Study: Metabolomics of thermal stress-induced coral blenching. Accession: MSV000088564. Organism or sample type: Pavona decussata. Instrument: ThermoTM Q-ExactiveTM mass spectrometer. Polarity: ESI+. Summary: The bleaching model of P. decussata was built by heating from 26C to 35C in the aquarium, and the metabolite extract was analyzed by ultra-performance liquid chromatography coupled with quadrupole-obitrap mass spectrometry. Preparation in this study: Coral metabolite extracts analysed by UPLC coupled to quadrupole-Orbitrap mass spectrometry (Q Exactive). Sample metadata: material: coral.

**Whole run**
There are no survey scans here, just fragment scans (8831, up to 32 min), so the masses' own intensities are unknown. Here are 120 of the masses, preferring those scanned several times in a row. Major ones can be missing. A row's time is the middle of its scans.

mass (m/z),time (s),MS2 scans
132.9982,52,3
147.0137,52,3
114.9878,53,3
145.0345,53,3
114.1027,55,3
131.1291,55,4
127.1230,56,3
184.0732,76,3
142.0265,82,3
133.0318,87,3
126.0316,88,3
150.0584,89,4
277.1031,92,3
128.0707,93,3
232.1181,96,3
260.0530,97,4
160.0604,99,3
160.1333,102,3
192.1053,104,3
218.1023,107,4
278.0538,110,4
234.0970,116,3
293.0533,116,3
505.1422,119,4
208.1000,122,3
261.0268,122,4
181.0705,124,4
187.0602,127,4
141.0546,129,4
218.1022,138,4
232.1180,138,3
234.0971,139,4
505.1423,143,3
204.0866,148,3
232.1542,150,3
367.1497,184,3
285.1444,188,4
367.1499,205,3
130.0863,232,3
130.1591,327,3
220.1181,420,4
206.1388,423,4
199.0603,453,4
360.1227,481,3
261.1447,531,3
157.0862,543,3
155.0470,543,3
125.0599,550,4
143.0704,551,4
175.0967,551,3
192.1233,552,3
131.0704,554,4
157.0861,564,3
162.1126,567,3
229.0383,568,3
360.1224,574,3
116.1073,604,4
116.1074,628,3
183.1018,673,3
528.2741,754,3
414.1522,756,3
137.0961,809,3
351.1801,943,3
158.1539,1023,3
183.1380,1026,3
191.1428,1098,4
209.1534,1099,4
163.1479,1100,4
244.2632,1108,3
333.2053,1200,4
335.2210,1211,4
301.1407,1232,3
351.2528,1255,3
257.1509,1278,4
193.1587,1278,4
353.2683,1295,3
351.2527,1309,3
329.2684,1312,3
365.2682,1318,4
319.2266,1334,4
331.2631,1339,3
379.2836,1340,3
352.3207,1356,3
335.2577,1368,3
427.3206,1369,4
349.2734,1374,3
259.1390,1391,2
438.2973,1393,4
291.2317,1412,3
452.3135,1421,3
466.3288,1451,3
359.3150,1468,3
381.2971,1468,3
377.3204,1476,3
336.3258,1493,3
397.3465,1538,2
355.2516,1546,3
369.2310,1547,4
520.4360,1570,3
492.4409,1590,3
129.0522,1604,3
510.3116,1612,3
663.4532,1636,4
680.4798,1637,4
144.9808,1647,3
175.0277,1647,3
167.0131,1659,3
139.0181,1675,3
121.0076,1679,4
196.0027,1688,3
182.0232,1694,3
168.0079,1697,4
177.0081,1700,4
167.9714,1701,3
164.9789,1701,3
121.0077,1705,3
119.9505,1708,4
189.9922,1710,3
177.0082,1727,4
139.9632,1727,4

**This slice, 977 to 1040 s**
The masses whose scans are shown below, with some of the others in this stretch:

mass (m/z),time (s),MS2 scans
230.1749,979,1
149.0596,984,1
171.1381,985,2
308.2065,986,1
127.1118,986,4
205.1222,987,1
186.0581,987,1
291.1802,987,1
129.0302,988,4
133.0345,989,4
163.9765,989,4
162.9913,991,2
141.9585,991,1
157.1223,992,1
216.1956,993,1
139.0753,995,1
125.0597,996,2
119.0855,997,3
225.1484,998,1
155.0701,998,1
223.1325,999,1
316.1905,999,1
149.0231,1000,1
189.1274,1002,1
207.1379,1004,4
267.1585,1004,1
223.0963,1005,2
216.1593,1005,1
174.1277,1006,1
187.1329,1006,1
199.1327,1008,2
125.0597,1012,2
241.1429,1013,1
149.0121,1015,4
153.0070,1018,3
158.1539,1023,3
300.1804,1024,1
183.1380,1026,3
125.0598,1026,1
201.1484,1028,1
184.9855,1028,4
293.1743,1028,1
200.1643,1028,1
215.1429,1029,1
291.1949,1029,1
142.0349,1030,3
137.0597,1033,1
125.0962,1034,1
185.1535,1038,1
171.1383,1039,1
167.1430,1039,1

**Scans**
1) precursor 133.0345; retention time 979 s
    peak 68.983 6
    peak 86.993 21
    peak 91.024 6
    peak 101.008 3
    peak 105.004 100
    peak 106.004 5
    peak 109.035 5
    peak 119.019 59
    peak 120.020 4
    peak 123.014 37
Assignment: Reads as magnesium adduct ion (MgC3H9O4+).

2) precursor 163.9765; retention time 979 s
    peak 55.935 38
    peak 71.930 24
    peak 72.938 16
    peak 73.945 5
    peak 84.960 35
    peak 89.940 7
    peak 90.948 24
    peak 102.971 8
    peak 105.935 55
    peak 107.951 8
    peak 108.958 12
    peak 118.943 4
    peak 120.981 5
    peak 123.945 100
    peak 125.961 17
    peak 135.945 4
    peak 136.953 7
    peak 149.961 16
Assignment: Reads as inorganic or metal-containing ion.

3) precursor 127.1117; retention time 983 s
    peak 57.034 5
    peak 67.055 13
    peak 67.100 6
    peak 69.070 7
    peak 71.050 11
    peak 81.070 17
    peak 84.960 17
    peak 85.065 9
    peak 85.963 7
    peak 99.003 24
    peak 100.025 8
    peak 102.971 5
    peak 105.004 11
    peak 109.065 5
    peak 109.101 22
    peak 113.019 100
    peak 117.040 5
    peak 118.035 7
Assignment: Neutral losses: H2O to 109.101, C2H6O to 81.070, C4H8 to 71.050. Likely formula C8H14O ([M+H]+, ion C8H15O+). Much of the strong signal is not assigned to this ion.

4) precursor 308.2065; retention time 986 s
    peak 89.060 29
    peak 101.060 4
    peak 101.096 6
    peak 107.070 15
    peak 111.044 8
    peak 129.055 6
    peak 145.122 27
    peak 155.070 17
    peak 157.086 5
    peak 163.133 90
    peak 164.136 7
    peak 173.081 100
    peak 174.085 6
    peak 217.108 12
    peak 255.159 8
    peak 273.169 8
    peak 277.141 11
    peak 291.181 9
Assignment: Ion formula C14H30NO6+; adduct and structure open.

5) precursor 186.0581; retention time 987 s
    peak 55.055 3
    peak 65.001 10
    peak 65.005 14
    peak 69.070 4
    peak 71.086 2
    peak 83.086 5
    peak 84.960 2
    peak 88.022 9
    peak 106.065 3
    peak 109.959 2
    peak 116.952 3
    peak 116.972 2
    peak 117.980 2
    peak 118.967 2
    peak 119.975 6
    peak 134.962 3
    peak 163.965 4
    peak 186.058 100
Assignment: Low-mass fragments fit 106.065 C7H8N+, 83.086 C6H11+, 71.086 C5H11+, 69.070 C5H9+, 55.055 C4H7+.

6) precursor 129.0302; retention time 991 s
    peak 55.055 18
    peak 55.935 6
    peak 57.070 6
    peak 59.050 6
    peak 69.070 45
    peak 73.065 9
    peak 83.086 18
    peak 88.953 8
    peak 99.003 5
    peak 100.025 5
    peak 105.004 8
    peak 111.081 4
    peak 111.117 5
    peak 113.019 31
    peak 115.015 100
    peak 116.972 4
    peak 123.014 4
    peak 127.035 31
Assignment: No annotation.

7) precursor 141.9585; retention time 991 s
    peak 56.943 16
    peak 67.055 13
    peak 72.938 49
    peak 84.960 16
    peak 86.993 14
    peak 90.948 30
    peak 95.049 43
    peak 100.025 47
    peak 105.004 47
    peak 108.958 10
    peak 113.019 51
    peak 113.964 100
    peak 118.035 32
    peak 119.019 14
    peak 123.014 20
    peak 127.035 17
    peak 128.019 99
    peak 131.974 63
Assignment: Reads as iron adduct ion (FeC3H4NO2+).

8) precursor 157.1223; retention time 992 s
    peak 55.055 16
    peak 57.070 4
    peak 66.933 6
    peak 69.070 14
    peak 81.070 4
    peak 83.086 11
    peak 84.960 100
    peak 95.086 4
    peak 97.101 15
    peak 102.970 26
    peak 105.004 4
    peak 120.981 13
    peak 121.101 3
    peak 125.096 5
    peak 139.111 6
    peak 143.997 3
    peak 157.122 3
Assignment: Neutral losses: C2H4O2 to 97.101. Likely formula C9H16O2 ([M+H]+, ion C9H17O2+). Much of the strong signal is not assigned to this ion.

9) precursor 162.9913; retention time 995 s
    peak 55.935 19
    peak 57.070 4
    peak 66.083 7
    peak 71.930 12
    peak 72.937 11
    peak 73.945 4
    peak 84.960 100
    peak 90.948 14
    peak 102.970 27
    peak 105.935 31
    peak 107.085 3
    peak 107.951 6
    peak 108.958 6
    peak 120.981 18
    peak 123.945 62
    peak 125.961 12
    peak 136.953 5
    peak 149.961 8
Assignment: Reads as inorganic or metal-containing ion.

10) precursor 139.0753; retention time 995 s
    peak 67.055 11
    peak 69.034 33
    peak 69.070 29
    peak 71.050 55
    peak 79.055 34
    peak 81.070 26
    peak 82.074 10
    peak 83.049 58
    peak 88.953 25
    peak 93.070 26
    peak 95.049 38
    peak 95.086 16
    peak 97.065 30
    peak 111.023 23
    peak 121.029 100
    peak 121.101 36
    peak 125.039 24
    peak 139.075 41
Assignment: Neutral losses: C2H2O to 97.065, CO2 to 95.086, CH2O2 to 93.070, C2H4O2 to 79.055. Ion formula C8H11O2+; adduct and structure open.

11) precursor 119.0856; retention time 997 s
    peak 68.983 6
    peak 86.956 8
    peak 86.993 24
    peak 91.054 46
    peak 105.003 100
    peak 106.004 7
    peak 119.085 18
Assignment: Neutral losses: C2H4 to 91.054. Ion formula C9H11+; adduct and structure open. May be an in-source fragment. Much of the strong signal is not assigned to this ion.

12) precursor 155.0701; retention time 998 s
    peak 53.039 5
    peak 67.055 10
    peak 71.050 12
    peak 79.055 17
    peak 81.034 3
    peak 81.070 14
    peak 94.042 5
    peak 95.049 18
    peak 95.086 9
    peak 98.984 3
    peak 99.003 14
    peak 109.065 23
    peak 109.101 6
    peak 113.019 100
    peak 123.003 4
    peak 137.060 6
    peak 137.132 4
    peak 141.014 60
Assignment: Neutral losses: CH2O2 to 109.065, C2H4O2 to 95.049, C2H2O3 to 81.070. Assigned product ions: 109.065 C7H9O+, 95.049 C6H7O+, 81.070 C6H9+, 79.055 C6H7+. Tentative composition C8H11O3+. Much of the strong signal is not assigned to this ion.

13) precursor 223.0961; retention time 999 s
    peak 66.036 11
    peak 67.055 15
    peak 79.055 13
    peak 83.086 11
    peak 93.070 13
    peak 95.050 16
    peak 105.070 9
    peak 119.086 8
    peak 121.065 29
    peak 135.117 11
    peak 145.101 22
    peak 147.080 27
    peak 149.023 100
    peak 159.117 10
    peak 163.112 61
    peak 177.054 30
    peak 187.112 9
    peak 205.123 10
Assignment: Neutral losses: C2H6O to 177.054. Tentatively Diethyl phthalate, CCOC(=O)c1ccccc1C(=O)OCC (C12H14O4, [M+H]+).
Structure candidates for C12H14O4 [M+H]+, most likely first: Diethyl phthalate, CCOC(=O)c1ccccc1C(=O)OCC 0.56 | something else 0.44

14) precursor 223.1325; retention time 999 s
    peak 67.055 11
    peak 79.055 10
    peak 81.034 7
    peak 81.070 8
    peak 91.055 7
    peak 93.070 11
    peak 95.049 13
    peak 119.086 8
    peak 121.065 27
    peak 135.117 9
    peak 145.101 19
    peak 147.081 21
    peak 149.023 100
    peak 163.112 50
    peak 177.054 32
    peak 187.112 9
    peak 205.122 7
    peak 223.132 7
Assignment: Neutral losses: C2H4O2 to 163.112. Ion formula C13H19O3+; adduct and structure open.

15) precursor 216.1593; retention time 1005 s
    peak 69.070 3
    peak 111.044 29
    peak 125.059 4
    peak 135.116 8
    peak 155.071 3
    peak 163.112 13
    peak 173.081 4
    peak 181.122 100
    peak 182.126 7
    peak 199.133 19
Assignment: Assigned ions: 199.133 C11H19O3+, 181.122 C11H17O2+, 163.112 C11H15O+, 111.044 C6H7O2+. Likely formula C11H18O3 ([M+NH4]+, ion C11H22NO3+).

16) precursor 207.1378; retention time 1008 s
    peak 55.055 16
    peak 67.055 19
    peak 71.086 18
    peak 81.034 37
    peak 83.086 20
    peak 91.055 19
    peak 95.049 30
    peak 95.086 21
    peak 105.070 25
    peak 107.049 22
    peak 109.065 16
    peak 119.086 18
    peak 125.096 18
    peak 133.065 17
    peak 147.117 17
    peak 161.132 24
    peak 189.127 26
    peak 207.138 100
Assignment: Ion formula C13H19O2+; adduct and structure open.

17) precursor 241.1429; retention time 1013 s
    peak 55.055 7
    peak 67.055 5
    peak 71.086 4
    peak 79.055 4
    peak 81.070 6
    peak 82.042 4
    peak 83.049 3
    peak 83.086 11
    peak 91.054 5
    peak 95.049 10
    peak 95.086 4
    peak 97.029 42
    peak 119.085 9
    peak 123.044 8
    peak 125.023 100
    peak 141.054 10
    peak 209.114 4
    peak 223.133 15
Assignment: Likely formula C13H20O4 ([M+H]+, ion C13H21O4+).

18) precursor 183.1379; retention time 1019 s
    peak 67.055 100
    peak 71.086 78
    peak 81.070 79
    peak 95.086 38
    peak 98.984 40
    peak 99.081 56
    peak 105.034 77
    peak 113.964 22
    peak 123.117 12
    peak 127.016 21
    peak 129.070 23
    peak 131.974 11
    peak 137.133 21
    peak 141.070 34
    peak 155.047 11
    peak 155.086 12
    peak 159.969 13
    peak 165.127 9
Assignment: Fragments: 137.133 C10H17+, 99.081 C6H11O+, 95.086 C7H11+, 81.070 C6H9+, 71.086 C5H11+, 67.055 C5H7+. Ion formula C11H19O2+; adduct and structure open.

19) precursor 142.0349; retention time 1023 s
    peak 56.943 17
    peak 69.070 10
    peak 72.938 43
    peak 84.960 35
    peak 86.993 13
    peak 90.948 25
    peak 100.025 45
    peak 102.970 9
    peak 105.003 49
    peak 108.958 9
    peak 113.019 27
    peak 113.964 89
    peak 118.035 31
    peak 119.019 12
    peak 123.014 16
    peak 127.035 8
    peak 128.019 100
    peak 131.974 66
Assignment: Neutral losses: C2H2O to 100.025.

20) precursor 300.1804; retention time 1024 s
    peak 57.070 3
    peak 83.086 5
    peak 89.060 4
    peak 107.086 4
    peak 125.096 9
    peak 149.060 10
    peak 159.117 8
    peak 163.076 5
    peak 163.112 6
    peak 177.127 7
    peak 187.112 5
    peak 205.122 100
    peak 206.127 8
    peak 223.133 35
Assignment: Fragments: 223.133 C13H19O3+, 205.122 C13H17O2+. Ion formula C15H26NO5+; adduct and structure open.

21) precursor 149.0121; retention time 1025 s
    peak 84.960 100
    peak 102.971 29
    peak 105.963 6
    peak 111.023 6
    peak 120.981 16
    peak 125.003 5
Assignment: Reads as calcium adduct ion (CaC3H9O4+).

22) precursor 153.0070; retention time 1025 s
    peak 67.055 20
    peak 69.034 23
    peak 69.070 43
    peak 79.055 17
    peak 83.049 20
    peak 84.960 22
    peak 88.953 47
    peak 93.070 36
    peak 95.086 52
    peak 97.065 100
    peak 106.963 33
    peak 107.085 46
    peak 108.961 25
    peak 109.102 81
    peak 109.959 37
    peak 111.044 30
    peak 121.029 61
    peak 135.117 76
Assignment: Not annotated.

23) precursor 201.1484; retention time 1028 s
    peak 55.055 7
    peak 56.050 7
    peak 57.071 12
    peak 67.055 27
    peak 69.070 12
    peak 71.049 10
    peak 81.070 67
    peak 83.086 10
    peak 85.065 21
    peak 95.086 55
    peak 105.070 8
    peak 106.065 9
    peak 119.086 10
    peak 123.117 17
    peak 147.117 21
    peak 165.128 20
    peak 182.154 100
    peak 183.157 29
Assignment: Neutral losses: 2 H2O to 165.128, 3 H2O to 147.117. Likely formula C11H20O3 ([M+H]+, ion C11H21O3+).

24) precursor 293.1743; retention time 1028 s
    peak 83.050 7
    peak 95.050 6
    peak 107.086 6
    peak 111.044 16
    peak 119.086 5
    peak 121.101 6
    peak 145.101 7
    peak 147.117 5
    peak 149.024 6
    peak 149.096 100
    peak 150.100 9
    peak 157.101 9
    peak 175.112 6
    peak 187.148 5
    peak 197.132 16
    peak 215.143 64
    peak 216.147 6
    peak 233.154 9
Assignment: Assigned ions: 215.143 C15H19O+, 149.096 C10H13O+. Ion formula C17H25O4+; adduct and structure open.

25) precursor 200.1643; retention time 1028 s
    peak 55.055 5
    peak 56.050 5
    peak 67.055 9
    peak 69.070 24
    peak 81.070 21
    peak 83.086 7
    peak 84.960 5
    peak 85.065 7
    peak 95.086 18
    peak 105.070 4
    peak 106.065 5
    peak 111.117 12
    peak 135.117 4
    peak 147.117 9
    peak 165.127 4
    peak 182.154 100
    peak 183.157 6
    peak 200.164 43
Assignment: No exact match. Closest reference: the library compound, CCCC(C)CC(CN)CC(=O)O ([M+H]+ 188.1645), shifted by +12.0000 (+C). 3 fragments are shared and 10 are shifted. So [M+H]+ of C11H21NO2. The scaffold is a hypothesis.

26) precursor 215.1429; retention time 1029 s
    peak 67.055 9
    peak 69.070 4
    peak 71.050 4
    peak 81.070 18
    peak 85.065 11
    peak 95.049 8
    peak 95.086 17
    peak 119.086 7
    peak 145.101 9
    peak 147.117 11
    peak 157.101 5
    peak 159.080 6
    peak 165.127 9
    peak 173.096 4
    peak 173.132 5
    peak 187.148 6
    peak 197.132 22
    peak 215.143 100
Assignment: Assigned ions: 197.132 C15H17+, 95.086 C7H11+, 81.070 C6H9+. Ion formula C15H19O+; adduct and structure open.

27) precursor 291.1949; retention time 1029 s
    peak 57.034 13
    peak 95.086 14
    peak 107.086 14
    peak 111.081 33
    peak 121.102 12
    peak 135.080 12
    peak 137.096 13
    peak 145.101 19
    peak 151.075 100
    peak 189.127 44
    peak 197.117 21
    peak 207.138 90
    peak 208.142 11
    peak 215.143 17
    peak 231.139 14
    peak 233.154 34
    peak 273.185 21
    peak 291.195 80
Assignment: Ion formula C18H27O3+; adduct and structure open.

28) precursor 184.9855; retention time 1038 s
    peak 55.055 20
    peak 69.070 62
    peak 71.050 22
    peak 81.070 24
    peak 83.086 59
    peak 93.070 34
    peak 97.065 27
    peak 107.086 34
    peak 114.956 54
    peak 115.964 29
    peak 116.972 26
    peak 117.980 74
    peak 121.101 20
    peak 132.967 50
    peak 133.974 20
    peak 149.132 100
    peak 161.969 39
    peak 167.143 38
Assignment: Reads as inorganic or metal-containing ion. A better scan would help confirm this.

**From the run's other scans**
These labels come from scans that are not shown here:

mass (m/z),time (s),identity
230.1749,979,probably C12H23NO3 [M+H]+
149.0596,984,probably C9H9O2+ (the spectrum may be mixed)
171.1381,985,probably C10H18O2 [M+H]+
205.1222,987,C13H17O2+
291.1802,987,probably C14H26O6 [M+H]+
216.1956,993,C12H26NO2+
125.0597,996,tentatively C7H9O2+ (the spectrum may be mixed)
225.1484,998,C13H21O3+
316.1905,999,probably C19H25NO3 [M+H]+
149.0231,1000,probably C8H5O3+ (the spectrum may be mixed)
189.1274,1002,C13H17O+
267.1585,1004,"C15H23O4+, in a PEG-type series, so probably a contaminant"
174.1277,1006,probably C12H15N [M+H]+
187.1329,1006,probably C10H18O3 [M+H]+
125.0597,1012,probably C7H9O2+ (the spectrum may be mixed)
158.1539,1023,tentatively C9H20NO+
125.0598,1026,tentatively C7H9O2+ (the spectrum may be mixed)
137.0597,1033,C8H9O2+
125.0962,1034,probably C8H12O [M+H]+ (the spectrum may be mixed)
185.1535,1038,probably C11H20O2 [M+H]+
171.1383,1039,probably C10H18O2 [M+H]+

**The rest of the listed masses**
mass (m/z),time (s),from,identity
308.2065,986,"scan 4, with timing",probably [M+NH4]+ of the molecule that gives 291.1802 (C14H26O6)
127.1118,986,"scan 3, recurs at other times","probably C8H14O [M+H]+ (the spectrum may be mixed) (perhaps background, or a peak's tail)"
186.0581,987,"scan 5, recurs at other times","no label (perhaps background, or a peak's tail)"
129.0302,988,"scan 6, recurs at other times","no label (perhaps background, or a peak's tail)"
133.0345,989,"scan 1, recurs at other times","probably a magnesium adduct ion (perhaps background, or a peak's tail)"
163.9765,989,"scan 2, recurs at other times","probably an inorganic or metal-containing ion (perhaps background, or a peak's tail)"
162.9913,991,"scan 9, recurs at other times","probably an inorganic or metal-containing ion (perhaps background, or a peak's tail)"
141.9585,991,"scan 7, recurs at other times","probably an iron adduct ion (perhaps background, or a peak's tail)"
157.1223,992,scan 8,probably C9H16O2 [M+H]+ (the spectrum may be mixed)
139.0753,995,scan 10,C8H11O2+
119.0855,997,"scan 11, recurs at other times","probably C9H11+ (the spectrum may be mixed) (perhaps background, or a peak's tail)"
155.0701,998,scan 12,tentatively C8H11O3+ (the spectrum may be mixed)
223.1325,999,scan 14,"C13H19O3+, in a PEG-type series, so probably a contaminant"
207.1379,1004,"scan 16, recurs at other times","C13H19O2+ (perhaps background, or a peak's tail)"
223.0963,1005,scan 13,"tentatively Diethyl phthalate, C12H14O4 [M+H]+, usually a lab contaminant"
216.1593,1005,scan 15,probably C11H18O3 [M+NH4]+
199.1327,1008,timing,probably [M+H]+ of the molecule that gives 216.1593 (C11H18O3)
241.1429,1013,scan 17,probably C13H20O4 [M+H]+
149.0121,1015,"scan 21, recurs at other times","probably a calcium adduct ion (perhaps background, or a peak's tail)"
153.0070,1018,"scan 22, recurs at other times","no label (perhaps background, or a peak's tail)"
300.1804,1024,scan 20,C15H26NO5+
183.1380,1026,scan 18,C11H19O2+
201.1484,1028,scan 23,probably C11H20O3 [M+H]+
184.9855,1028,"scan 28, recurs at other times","probably an inorganic or metal-containing ion (perhaps background, or a peak's tail)"
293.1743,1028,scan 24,C17H25O4+
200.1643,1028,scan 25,probably C11H21NO2 [M+H]+
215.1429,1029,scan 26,C15H19O+
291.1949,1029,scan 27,C18H27O3+
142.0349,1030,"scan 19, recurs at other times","no label (perhaps background, or a peak's tail)"
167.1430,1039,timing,probably [M+H-H2O]+ of the molecule that gives 185.1535 (C11H20O2)

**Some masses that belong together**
- At 987 s, 2 masses probably come from one molecule, C14H26O6: 291.1802 [M+H]+ and 308.2065 [M+NH4]+.
- At 1005 s, 2 masses probably come from one molecule, C11H18O3: 216.1593 [M+NH4]+ and 199.1327 [M+H]+.
- At 1038 s, 2 masses probably come from one molecule, C11H20O2: 185.1535 [M+H]+ and 167.1430 [M+H-H2O]+.